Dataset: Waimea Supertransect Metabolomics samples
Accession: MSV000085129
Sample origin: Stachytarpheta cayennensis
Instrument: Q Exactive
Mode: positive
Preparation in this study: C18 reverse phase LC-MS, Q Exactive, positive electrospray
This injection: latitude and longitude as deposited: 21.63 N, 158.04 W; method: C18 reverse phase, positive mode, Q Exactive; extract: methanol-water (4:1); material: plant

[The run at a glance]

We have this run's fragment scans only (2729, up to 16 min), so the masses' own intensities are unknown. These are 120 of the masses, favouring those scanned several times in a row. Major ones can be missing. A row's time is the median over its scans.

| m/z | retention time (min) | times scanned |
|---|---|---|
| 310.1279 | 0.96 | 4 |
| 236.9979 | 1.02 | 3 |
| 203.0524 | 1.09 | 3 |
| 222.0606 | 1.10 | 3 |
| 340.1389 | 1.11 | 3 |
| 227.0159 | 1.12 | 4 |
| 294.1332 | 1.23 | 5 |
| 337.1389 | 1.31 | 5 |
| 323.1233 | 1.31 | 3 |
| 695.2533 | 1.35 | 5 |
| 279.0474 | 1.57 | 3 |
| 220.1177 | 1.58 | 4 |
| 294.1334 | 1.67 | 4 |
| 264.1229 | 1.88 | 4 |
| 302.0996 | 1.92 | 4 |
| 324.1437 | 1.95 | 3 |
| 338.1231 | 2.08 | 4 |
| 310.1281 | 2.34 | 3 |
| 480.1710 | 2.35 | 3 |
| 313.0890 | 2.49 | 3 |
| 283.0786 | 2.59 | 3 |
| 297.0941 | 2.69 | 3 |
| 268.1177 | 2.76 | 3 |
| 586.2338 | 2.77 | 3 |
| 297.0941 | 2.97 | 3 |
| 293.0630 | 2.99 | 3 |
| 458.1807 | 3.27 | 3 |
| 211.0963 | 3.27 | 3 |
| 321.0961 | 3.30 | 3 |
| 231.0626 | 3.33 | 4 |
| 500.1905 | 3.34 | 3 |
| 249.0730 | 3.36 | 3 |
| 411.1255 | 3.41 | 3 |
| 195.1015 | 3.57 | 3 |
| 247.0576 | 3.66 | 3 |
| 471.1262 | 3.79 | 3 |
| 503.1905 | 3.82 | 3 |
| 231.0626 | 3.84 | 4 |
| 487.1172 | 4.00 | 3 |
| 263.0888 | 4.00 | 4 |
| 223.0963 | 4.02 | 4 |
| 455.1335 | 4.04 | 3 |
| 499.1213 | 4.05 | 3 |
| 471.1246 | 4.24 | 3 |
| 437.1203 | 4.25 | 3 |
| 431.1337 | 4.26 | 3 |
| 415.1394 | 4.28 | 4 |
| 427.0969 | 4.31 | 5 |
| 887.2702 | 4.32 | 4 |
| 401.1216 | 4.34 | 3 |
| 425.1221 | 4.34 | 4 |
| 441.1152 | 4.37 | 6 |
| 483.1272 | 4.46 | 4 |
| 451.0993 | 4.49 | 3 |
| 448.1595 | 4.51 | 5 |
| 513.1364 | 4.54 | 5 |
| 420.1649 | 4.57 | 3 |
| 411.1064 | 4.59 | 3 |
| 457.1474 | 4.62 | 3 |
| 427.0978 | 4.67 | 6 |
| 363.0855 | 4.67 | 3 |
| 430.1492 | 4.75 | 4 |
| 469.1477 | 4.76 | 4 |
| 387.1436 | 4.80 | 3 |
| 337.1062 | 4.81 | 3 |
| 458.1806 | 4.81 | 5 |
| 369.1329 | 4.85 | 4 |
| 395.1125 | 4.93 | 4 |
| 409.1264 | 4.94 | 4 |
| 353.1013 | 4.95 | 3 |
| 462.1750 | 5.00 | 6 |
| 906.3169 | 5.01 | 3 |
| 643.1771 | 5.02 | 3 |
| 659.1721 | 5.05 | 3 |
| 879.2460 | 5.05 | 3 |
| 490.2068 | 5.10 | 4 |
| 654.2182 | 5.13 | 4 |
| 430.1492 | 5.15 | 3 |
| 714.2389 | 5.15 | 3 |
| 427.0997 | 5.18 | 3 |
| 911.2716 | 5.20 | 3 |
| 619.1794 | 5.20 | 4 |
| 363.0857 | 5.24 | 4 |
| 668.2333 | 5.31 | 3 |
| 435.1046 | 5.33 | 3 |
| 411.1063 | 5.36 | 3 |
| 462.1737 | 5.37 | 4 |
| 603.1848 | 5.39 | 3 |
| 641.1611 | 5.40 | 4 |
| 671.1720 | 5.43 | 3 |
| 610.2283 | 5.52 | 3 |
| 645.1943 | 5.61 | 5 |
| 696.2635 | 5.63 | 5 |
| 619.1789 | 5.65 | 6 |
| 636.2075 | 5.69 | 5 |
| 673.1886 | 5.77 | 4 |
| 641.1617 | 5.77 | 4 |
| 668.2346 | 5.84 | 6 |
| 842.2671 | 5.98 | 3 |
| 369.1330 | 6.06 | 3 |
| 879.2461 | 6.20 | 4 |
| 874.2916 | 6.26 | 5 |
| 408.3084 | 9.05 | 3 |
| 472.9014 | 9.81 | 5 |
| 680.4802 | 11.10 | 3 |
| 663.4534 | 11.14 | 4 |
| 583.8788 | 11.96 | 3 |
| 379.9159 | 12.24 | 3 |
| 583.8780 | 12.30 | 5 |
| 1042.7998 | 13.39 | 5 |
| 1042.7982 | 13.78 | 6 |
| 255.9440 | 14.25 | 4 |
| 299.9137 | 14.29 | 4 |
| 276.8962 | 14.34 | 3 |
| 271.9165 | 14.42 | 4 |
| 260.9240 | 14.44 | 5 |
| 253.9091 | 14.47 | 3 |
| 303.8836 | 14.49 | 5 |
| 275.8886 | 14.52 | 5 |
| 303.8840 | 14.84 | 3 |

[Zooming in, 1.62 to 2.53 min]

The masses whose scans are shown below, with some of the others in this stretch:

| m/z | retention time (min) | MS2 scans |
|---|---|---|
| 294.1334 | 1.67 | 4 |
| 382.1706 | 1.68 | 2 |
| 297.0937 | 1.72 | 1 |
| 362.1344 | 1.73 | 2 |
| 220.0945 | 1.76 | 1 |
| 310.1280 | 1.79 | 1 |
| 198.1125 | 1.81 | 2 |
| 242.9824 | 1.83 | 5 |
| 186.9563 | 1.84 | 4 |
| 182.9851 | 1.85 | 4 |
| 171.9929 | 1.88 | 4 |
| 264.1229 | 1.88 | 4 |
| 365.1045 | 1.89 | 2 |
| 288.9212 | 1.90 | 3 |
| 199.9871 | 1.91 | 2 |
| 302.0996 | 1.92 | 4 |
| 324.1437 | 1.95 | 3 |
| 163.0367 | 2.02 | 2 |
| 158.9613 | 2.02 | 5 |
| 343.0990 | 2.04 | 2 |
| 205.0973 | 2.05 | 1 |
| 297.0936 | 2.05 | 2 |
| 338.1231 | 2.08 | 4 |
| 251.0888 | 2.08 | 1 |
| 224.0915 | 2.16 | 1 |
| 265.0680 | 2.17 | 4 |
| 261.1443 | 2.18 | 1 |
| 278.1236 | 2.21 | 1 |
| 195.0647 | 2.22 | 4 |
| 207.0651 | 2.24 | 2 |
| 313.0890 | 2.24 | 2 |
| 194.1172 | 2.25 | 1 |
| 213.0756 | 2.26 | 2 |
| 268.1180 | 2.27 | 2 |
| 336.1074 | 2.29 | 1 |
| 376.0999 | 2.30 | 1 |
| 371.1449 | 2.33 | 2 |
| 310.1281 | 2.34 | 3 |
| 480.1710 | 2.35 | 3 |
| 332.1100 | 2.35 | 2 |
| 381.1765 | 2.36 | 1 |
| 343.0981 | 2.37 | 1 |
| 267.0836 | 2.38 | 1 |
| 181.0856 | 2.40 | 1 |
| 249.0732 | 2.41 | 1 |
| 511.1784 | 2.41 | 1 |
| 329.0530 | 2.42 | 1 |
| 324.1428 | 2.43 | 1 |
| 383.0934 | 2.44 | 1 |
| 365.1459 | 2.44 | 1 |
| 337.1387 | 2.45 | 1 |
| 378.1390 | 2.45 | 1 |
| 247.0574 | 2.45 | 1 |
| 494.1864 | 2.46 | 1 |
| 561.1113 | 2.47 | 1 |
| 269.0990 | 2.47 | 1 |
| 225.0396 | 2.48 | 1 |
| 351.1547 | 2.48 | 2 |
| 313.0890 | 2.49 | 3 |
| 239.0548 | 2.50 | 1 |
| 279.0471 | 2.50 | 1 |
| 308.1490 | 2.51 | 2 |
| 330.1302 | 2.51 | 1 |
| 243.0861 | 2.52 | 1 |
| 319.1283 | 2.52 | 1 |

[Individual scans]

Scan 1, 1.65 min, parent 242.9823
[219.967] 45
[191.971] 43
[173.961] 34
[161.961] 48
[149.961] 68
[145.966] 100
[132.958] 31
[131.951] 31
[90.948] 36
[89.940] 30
Reads as inorganic or metal-containing ion. Confidence 0.80.

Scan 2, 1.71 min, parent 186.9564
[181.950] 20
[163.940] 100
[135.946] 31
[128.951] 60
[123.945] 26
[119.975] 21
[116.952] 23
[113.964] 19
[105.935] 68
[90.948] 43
Reads as inorganic or metal-containing ion. Confidence 0.80.

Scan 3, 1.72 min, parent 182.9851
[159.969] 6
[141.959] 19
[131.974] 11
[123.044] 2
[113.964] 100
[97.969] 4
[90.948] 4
Reads as inorganic or metal-containing ion. Confidence 0.80.

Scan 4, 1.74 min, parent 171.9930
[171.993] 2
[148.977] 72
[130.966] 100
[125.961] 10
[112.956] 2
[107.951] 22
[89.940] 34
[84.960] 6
Reads as inorganic or metal-containing ion. Confidence 0.80.

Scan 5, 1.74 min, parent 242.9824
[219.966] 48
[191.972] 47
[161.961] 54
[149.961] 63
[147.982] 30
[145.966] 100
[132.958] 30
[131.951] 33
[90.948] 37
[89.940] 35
Reads as inorganic or metal-containing ion. Confidence 0.80.

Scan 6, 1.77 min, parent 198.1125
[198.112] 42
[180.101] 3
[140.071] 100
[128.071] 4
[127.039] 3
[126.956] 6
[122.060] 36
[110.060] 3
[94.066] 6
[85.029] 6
The ion is C10H16NO3+. Confidence 0.99.
Peak assignments:
  85.029 = C4H5O2+ (loss of C6H11NO)
  94.066 = C6H8N+ (loss of C4H8O3)
  122.060 = C7H8NO+ (loss of C3H8O2)
  128.071 = C6H10NO2+ (loss of C4H6O)
  140.071 = C7H10NO2+ (loss of C3H6O)
  198.112 = C10H16NO3+ precursor

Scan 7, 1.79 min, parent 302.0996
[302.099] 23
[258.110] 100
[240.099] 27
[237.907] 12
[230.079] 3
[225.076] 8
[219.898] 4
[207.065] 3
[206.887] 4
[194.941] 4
Likely formula C14H17NO5 ([M+Na]+, ion C14H17NNaO5+). Confidence 0.72.
Peak assignments:
  225.076 = C11H13O5+ (loss of C3H4NNa)
  240.099 = C13H15NNaO2+ (loss of CH2O3)
  258.110 = C13H17NNaO3+ (loss of CO2)
  302.099 = C14H17NNaO5+ precursor

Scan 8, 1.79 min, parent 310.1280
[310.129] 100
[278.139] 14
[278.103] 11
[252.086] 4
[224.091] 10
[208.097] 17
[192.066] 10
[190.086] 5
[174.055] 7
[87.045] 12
The ion is C15H20NO6+. Confidence 0.99.
Peak assignments:
  87.045 = C4H7O2+
  174.055 = C10H8NO2+ (loss of C5H12O4)
  190.086 = C11H12NO2+ (loss of C4H8O4)
  192.066 = C10H10NO3+ (loss of C5H10O3)
  208.097 = C11H14NO3+ (loss of C4H6O3)
  224.091 = C11H14NO4+ (loss of C4H6O2)
  252.086 = C12H14NO5+ (loss of C3H6O)
  278.103 = C14H16NO5+ (loss of CH4O)
  310.129 = C15H20NO6+ precursor

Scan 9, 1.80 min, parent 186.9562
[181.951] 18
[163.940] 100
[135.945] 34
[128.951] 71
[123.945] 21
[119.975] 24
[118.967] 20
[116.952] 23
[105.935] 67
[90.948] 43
Reads as inorganic or metal-containing ion. Confidence 0.80.

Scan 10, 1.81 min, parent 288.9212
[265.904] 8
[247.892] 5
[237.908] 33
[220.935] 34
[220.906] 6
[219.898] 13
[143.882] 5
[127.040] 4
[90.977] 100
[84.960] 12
Reads as inorganic or metal-containing ion. Confidence 0.80.

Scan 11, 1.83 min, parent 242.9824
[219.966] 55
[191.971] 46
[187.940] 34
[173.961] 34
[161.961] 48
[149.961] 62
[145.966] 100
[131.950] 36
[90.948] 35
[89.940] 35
Reads as inorganic or metal-containing ion. Confidence 0.80.

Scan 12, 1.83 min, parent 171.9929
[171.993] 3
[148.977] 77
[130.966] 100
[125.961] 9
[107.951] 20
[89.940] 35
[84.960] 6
Reads as inorganic or metal-containing ion. Confidence 0.80.

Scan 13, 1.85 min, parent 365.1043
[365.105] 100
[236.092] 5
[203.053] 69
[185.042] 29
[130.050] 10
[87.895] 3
Best ion formula, uncertain: C12H22NaO11+. Confidence 0.51.
Peak assignments:
  185.042 = C6H10NaO5+ (loss of C6H12O6)
  203.053 = C6H12NaO6+ (loss of C6H10O5)
  365.105 = C12H22NaO11+ precursor

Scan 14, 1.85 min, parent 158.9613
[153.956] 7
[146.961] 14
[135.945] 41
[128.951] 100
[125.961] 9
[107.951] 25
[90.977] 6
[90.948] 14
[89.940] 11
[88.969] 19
Reads as salt cluster ion. Confidence 0.80.

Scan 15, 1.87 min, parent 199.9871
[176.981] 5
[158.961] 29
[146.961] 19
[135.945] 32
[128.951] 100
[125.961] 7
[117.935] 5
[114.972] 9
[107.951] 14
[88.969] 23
Reads as inorganic or metal-containing ion. Confidence 0.80.

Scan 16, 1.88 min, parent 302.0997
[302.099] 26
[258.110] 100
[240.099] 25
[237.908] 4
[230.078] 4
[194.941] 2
Likely formula C14H17NO5 ([M+Na]+, ion C14H17NNaO5+). Confidence 0.72.
Peak assignments:
  240.099 = C13H15NNaO2+ (loss of CH2O3)
  258.110 = C13H17NNaO3+ (loss of CO2)
  302.099 = C14H17NNaO5+ precursor

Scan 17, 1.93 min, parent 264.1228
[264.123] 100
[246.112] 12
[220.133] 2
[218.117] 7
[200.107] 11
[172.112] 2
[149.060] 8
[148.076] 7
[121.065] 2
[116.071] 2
The ion is C14H18NO4+. Confidence 0.99.
Peak assignments:
  116.071 = C5H10NO2+ (loss of C9H8O2)
  121.065 = C8H9O+ (loss of C6H9NO3)
  148.076 = C9H10NO+ (loss of C5H8O3)
  149.060 = C9H9O2+ (loss of C5H9NO2)
  172.112 = C12H14N+ (loss of C2H4O4)
  200.107 = C13H14NO+ (loss of CH2O2 + H2O)
  218.117 = C13H16NO2+ (loss of CH2O2)
  220.133 = C13H18NO2+ (loss of CO2)
  246.112 = C14H16NO3+ (loss of H2O)
  264.123 = C14H18NO4+ precursor

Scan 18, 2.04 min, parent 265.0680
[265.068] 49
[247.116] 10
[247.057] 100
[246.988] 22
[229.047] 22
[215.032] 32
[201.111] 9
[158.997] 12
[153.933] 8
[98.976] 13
Likely formula C11H14O6 ([M+Na]+, ion C11H14NaO6+). Confidence 0.94.
Peak assignments:
  247.057 = C11H12NaO5+ (loss of H2O)
  265.068 = C11H14NaO6+ precursor
Structure candidates for C11H14O6 [M+Na]+, most likely first:
  COC(=O)C1=COC(O)C2C(C)=CC(O)C12O: 0.11
  COC(=O)C1=COC(O)C2C1C=CC2(O)CO: 0.06
  COC(=O)C1=COC(O)=C2C(C)(O)CCC12O: 0.04
  COC(=O)C1=COC(O)C2C(CO)=CCC12O (in silico): 0.04
  none of these: 0.75

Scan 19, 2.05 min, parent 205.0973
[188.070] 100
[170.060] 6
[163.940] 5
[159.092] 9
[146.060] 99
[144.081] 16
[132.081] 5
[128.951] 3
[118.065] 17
C11H12N2O2, seen as [M+H]+. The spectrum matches Tryptophan, NC(Cc1c[nH]c2ccccc12)C(=O)O (MSI level 2). Could also be O=C(O)CNCc1c[nH]c2ccccc12.
Peak assignments:
  118.065 = C8H8N+ (loss of C3H5NO2)
  132.081 = C9H10N+ (loss of C2H3NO2)
  144.081 = C10H10N+ (loss of CH3NO2)
  146.060 = C9H8NO+ (loss of C2H5NO)
  159.092 = C10H11N2+ (loss of CH2O2)
  170.060 = C11H8NO+ (loss of H2O + NH3)
  188.070 = C11H10NO2+ (loss of NH3)

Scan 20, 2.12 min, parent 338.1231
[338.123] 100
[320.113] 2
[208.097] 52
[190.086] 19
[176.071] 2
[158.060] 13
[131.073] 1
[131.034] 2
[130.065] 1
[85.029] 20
The ion is C16H20NO7+. Confidence 1.00.
Peak assignments:
  85.029 = C4H5O2+
  131.034 = C5H7O4+
  158.060 = C10H8NO+ (loss of C6H12O6)
  176.071 = C10H10NO2+ (loss of C6H10O5)
  190.086 = C11H12NO2+ (loss of C5H8O5)
  208.097 = C11H14NO3+ (loss of C5H6O4)
  338.123 = C16H20NO7+ precursor

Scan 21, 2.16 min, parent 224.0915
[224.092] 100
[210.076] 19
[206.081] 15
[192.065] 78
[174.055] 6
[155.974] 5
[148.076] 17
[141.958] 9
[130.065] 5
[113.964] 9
The ion is C11H14NO4+. Confidence 1.00.
Peak assignments:
  130.065 = C9H8N+ (loss of C2H6O4)
  148.076 = C9H10NO+ (loss of C2H4O3)
  174.055 = C10H8NO2+
  192.065 = C10H10NO3+ (loss of CH4O)
  206.081 = C11H12NO3+ (loss of H2O)
  210.076 = C10H12NO4+ (loss of CH2)
  224.092 = C11H14NO4+ precursor

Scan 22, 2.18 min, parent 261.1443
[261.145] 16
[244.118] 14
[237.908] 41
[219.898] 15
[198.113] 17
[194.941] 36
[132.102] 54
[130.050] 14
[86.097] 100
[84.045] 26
[M+H]+ of C11H20N2O5; a weak lead is gamma-Glutamylleucine, CC(C)CC(NC(=O)CCC(N)C(=O)O)C(=O)O or something close to it. Confidence 0.54. Likely class: Carboxylic acids and derivatives.
Peak assignments:
  84.045 = C4H6NO+ (loss of C7H15NO4)
  86.097 = C5H12N+ (loss of C6H9NO5)
  130.050 = C5H8NO3+ (loss of C6H13NO2)
  132.102 = C6H14NO2+ (loss of C5H7NO3)
  198.113 = C10H16NO3+ (loss of CH5NO2)
  244.118 = C11H18NO5+ (loss of NH3)
  261.145 = C11H21N2O5+ precursor

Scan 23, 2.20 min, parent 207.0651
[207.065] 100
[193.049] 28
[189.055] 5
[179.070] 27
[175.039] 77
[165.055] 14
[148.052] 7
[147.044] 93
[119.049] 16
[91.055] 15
The ion is C11H11O4+. Confidence 1.00.
Peak assignments:
  91.055 = C7H7+ (loss of C4H4O4)
  119.049 = C8H7O+ (loss of C3H4O3)
  147.044 = C9H7O2+ (loss of C2H4O2)
  165.055 = C9H9O3+ (loss of C2H2O)
  175.039 = C10H7O3+ (loss of CH4O)
  179.070 = C10H11O3+ (loss of CO)
  189.055 = C11H9O3+ (loss of H2O)
  193.049 = C10H9O4+ (loss of CH2)
  207.065 = C11H11O4+ precursor

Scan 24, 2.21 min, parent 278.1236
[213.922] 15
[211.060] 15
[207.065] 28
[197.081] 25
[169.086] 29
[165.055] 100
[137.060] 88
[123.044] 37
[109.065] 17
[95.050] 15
Likely formula C11H16O7 ([M+NH4]+, ion C11H20NO7+). Confidence 0.99.
Peak assignments:
  95.050 = C6H7O+ (loss of C5H13NO6)
  109.065 = C7H9O+ (loss of C4H11NO6)
  123.044 = C7H7O2+
  137.060 = C8H9O2+
  165.055 = C9H9O3+
  169.086 = C9H13O3+ (loss of C2H7NO4)
  197.081 = C10H13O4+
  207.065 = C11H11O4+
  211.060 = C10H11O5+

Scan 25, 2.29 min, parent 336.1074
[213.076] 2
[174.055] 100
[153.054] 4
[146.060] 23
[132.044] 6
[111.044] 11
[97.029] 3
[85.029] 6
Best ion formula, uncertain: C16H18NO7+. Confidence 0.79.
Peak assignments:
  85.029 = C4H5O2+
  111.044 = C6H7O2+
  132.044 = C8H6NO+
  146.060 = C9H8NO+ (loss of C7H10O6)
  174.055 = C10H8NO2+ (loss of C6H10O5)

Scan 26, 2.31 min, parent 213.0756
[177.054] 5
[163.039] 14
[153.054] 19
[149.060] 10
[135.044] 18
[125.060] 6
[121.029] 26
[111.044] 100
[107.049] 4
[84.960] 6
The ion is C10H13O5+. Confidence 1.00.
Peak assignments:
  107.049 = C7H7O+ (loss of C3H6O4)
  111.044 = C6H7O2+ (loss of C4H6O3)
  121.029 = C7H5O2+ (loss of C3H8O3)
  125.060 = C7H9O2+ (loss of C3H4O3)
  135.044 = C8H7O2+ (loss of C2H6O3)
  149.060 = C9H9O2+ (loss of CH2O2 + H2O)
  153.054 = C8H9O3+ (loss of C2H4O2)
  163.039 = C9H7O3+
  177.054 = C10H9O3+ (loss of 2 H2O)

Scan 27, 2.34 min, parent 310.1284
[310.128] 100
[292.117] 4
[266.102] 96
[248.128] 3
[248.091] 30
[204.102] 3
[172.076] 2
The ion is C15H20NO6+. Confidence 0.96.
Peak assignments:
  248.091 = C13H14NO4+ (loss of C2H6O2)
  266.102 = C13H16NO5+ (loss of C2H4O)
  310.128 = C15H20NO6+ precursor
Structure candidates for C15H19NO6 [M+H]+, most likely first:
  methyl 2-amino-3,4-bis(1,3-dioxolan-2-yl)-6-methylbenzoate, COC(=O)c1c(C)cc(C2OCCO2)c(C2OCCO2)c1N: 0.09
  CCC1(O)c2cc3n(c(=O)c2COC1O)CCC31OCCO1: 0.03
  none of these: 0.88

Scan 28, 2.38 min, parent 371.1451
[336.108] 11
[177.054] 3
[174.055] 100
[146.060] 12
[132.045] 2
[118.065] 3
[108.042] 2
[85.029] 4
Likely formula C16H19NO8 ([M+NH4]+, ion C16H23N2O8+). Confidence 0.97.
Peak assignments:
  85.029 = C4H5O2+
  146.060 = C9H8NO+
  174.055 = C10H8NO2+ (loss of C6H15NO6)
  336.108 = C16H18NO7+ (loss of H2O + NH3)
Structure candidates for C16H19NO8 [M+NH4]+, most likely first:
  O=C(O)Cc1cn(OC2OC(CO)C(O)C(O)C2O)c2ccccc12: 0.13
  2-oxindole-3-acetyl-glucose, O=C(CC1C(=O)Nc2ccccc21)OC1OC(CO)C(O)C(O)C1O: 0.04
  none of these: 0.83

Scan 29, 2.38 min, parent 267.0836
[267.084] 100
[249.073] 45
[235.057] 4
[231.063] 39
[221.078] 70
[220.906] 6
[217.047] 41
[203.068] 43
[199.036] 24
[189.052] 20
The ion is C11H16NaO6+. This ion alone may not settle the call. Confidence 0.95.
Peak assignments:
  189.052 = C9H10NaO3+ (loss of C2H6O3)
  203.068 = C10H12NaO3+ (loss of CH2O2 + H2O)
  221.078 = C10H14NaO4+ (loss of CH2O2)
  249.073 = C11H14NaO5+ (loss of H2O)
  267.084 = C11H16NaO6+ precursor

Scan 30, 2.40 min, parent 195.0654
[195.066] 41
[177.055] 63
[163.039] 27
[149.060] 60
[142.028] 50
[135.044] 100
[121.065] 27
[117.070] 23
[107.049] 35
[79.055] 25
The ion is C10H11O4+. Confidence 1.00.
Peak assignments:
  79.055 = C6H7+ (loss of C4H4O4)
  107.049 = C7H7O+ (loss of C3H4O3)
  117.070 = C9H9+ (loss of CH2O4)
  121.065 = C8H9O+ (loss of C2H2O3)
  135.044 = C8H7O2+ (loss of C2H4O2)
  149.060 = C9H9O2+ (loss of CH2O2)
  163.039 = C9H7O3+ (loss of CH4O)
  177.055 = C10H9O3+ (loss of H2O)
  195.066 = C10H11O4+ precursor

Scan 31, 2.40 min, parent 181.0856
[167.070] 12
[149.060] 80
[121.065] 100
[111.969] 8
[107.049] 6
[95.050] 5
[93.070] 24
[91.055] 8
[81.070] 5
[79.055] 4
The ion is C10H13O3+. Confidence 1.00.
Peak assignments:
  81.070 = C6H9+ (loss of C4H4O3)
  91.055 = C7H7+ (loss of C3H6O3)
  93.070 = C7H9+ (loss of C3H4O3)
  95.050 = C6H7O+ (loss of C4H6O2)
  107.049 = C7H7O+ (loss of C3H6O2)
  121.065 = C8H9O+ (loss of C2H4O2)
  149.060 = C9H9O2+ (loss of CH4O)
  167.070 = C9H11O3+ (loss of CH2)

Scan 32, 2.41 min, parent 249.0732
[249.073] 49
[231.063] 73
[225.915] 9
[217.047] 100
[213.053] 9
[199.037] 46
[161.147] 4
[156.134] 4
Likely formula C11H14O5 ([M+Na]+, ion C11H14NaO5+). Confidence 0.98.
Peak assignments:
  217.047 = C10H10NaO4+ (loss of CH4O)
  231.063 = C11H12NaO4+ (loss of H2O)
  249.073 = C11H14NaO5+ precursor
Structure candidates for C11H14O5 [M+Na]+, most likely first:
  Genipin, COC(=O)C1=COC(O)C2C(CO)=CCC12: 0.37
  none of these: 0.63

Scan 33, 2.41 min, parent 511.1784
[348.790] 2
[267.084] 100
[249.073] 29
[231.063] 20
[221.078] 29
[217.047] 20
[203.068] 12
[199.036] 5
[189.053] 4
The ion is C22H32NaO12+. Confidence 0.97.
Peak assignments:
  199.036 = C10H8NaO3+
  203.068 = C10H12NaO3+
  217.047 = C10H10NaO4+
  221.078 = C10H14NaO4+
  231.063 = C11H12NaO4+
  249.073 = C11H14NaO5+
  267.084 = C11H16NaO6+

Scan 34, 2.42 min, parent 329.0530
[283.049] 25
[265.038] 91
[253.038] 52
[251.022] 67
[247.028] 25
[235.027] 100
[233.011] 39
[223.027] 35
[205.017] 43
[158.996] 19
Neutral losses: CH2O2 to 283.049, CH2O2 + H2O to 265.038. Formula candidates: C13H14ClN2O6+, score 0.42; C10H17O10S+, score 0.14.

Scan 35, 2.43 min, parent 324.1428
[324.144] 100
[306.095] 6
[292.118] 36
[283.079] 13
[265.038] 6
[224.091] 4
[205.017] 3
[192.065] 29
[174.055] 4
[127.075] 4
Neutral losses: CH4O to 292.118. Low-mass fragments fit 127.075 C7H11O2+.

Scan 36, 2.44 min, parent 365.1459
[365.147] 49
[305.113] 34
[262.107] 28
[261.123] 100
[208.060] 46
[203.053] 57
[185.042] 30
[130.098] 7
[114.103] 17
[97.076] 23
Low-mass fragments fit 130.098 C5H12N3O+, 114.103 C5H12N3+, 97.076 C5H9N2+.

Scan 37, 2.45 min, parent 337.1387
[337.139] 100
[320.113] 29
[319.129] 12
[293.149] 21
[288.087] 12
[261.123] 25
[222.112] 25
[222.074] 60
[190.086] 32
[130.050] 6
Best ion formula, uncertain: C16H21N2O6+. A better scan would help confirm this. Confidence 0.83.
Peak assignments:
  130.050 = C5H8NO3+
  190.086 = C11H12NO2+ (loss of C5H9NO4)
  261.123 = C14H17N2O3+ (loss of C2H4O3)
  288.087 = C15H14NO5+
  293.149 = C15H21N2O4+ (loss of CO2)
  319.129 = C16H19N2O5+ (loss of H2O)
  320.113 = C16H18NO6+ (loss of NH3)
  337.139 = C16H21N2O6+ precursor

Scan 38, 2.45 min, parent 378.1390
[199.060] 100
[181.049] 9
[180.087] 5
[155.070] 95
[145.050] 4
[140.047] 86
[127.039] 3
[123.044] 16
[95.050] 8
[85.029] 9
Glucosyringic acid, COc1cc(C(=O)O)cc(OC)c1OC1OC(CO)C(O)C(O)C1O or a close isomer (C15H20O10, [M+NH4]+). Confidence 0.94.
Peak assignments:
  85.029 = C4H5O2+
  95.050 = C6H7O+
  123.044 = C7H7O2+
  140.047 = C7H8O3+•
  145.050 = C6H9O4+
  155.070 = C8H11O3+
  180.087 = C6H14NO5+ (loss of C9H10O5)
  181.049 = C9H9O4+ (loss of C6H15NO6)
  199.060 = C9H11O5+ (loss of C6H13NO5)
Structure candidates for C15H20O10 [M+NH4]+, most likely first:
  Glucosyringic acid, COc1cc(C(=O)O)cc(OC)c1OC1OC(CO)C(O)C(O)C1O: 0.40
  Benzoic acid + 1O, 2MeO, O-Hex, COc1cc(C(=O)OC2OC(CO)C(O)C(O)C2O)cc(OC)c1O: 0.12
  none of these: 0.48

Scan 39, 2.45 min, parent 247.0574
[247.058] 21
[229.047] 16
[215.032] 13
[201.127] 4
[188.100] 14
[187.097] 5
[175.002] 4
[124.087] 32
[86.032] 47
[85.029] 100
Best ion formula, uncertain: C11H12NaO5+. This ion alone may not settle the call. Confidence 0.84.
Peak assignments:
  85.029 = C4H5O2+ (loss of C7H7NaO3)
  215.032 = C10H8NaO4+ (loss of CH4O)
  229.047 = C11H10NaO4+ (loss of H2O)
  247.058 = C11H12NaO5+ precursor

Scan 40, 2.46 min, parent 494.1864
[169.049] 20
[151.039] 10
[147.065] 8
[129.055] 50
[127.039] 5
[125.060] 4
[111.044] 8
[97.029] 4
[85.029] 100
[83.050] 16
[M+NH4]+ of C20H28O13; a weak lead is COc1cc(C(=O)O)ccc1OC1OC(CO)C(O)C(O)C1OC1OC(C)C(O)C(O)C1O or something close to it. Confidence 0.53. Likely class: Tannins.
Peak assignments:
  83.050 = C5H7O+
  85.029 = C4H5O2+
  97.029 = C5H5O2+
  111.044 = C6H7O2+
  125.060 = C7H9O2+
  127.039 = C6H7O3+
  129.055 = C6H9O3+
  147.065 = C6H11O4+
  151.039 = C8H7O3+
  169.049 = C8H9O4+

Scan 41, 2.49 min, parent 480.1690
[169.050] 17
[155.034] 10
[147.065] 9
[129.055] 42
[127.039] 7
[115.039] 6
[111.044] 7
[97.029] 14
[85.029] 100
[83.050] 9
Best ion formula, uncertain: C19H30NO13+. A better scan would help confirm this. Confidence 0.67.
Peak assignments:
  83.050 = C5H7O+
  85.029 = C4H5O2+
  97.029 = C5H5O2+
  111.044 = C6H7O2+
  115.039 = C5H7O3+
  127.039 = C6H7O3+
  129.055 = C6H9O3+
  147.065 = C6H11O4+
  155.034 = C7H7O4+
  169.050 = C8H9O4+

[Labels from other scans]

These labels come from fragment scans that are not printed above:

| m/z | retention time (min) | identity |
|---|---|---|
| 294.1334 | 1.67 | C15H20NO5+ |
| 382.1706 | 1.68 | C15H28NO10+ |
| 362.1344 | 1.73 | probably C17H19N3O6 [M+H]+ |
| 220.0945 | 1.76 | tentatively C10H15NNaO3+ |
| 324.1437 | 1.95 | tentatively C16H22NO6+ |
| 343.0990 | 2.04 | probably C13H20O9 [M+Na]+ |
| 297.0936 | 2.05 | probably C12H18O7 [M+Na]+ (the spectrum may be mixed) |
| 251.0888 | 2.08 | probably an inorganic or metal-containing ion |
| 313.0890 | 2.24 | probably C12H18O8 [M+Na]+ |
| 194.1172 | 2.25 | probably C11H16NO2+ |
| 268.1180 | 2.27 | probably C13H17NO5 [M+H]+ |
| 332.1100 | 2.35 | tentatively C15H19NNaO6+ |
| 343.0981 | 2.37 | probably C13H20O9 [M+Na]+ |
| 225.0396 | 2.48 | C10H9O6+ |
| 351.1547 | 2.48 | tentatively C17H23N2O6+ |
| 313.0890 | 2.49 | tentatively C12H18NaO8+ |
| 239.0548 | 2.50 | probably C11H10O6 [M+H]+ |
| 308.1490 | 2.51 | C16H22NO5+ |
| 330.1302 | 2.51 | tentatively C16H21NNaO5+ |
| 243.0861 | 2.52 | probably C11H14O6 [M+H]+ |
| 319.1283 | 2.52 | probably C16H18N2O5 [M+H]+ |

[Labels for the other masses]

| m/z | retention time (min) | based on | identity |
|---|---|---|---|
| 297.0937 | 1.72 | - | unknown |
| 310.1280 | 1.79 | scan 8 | C15H20NO6+ |
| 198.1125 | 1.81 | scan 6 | C10H16NO3+ |
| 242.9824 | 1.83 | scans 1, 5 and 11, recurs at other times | probably an inorganic or metal-containing ion (perhaps background, or a peak's tail) |
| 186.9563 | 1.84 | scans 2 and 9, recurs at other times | probably an inorganic or metal-containing ion (perhaps background, or a peak's tail) |
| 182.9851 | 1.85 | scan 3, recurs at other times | probably an inorganic or metal-containing ion (perhaps background, or a peak's tail) |
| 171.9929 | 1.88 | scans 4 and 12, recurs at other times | probably an inorganic or metal-containing ion (perhaps background, or a peak's tail) |
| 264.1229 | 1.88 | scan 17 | C14H18NO4+ |
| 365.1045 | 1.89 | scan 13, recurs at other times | tentatively C12H22NaO11+ (perhaps background, or a peak's tail) |
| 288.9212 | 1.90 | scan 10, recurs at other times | probably an inorganic or metal-containing ion (perhaps background, or a peak's tail) |
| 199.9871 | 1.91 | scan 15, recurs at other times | probably an inorganic or metal-containing ion (perhaps background, or a peak's tail) |
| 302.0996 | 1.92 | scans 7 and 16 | probably C14H17NO5 [M+Na]+ |
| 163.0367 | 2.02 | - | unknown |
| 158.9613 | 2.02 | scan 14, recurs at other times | probably a salt cluster ion (perhaps background, or a peak's tail) |
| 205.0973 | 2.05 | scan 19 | putatively Tryptophan or an isomer, C11H12N2O2 [M+H]+ |
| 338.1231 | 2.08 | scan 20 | C16H20NO7+ |
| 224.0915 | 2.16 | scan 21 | C11H14NO4+ |
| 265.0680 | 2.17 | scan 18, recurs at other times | probably C11H14O6 [M+Na]+ (perhaps background, or a peak's tail) |
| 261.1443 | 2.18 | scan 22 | tentatively gamma-Glutamylleucine or an isomer, C11H20N2O5 [M+H]+ |
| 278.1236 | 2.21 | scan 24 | probably C11H16O7 [M+NH4]+ |
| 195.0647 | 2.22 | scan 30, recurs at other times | C10H11O4+ (perhaps background, or a peak's tail) |
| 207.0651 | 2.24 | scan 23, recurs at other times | C11H11O4+ (perhaps background, or a peak's tail) |
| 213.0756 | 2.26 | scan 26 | C10H13O5+ |
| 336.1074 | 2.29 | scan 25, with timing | probably [M+H-H2O]+ of the molecule that gives 371.1449 (C16H19NO8) |
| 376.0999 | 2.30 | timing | probably [M+Na]+ of the molecule that gives 371.1449 (C16H19NO8) |
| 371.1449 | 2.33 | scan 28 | probably C16H19NO8 [M+NH4]+ |
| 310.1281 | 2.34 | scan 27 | C15H20NO6+ |
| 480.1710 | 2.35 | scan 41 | tentatively C19H30NO13+ |
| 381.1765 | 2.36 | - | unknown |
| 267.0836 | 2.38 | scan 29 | probably C11H16NaO6+ |
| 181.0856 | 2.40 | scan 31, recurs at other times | C10H13O3+ (perhaps background, or a peak's tail) |
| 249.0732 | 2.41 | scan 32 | probably C11H14O5 [M+Na]+ |
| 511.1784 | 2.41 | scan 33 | C22H32NaO12+ |
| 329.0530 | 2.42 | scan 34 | unknown |
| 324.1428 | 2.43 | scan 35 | unknown |
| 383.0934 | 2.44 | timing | probably [M+Na]+ of the molecule that gives 378.1390 (Glucosyringic acid or an isomer) |
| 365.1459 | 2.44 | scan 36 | unknown |
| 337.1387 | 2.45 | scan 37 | tentatively C16H21N2O6+ |
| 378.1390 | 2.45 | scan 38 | Glucosyringic acid or an isomer, C15H20O10 [M+NH4]+ |
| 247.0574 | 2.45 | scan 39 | tentatively C11H12NaO5+ |
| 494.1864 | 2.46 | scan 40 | tentatively COc1cc(C(=O)O)ccc1OC1OC(CO)C(O)C(O)C1OC1OC(C)C(O)C(O)C1O or an isomer, C20H28O13 [M+NH4]+ |
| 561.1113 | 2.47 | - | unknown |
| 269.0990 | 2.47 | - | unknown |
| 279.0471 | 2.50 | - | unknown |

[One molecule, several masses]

- At 2.33 min, 3 masses probably come from one molecule, C16H19NO8: 371.1449 [M+NH4]+, 376.0999 [M+Na]+ and 336.1074 [M+H-H2O]+.
- At 2.45 min, 2 masses probably come from one molecule, Glucosyringic acid or an isomer (C15H20O10): 378.1390 [M+NH4]+ and 383.0934 [M+Na]+.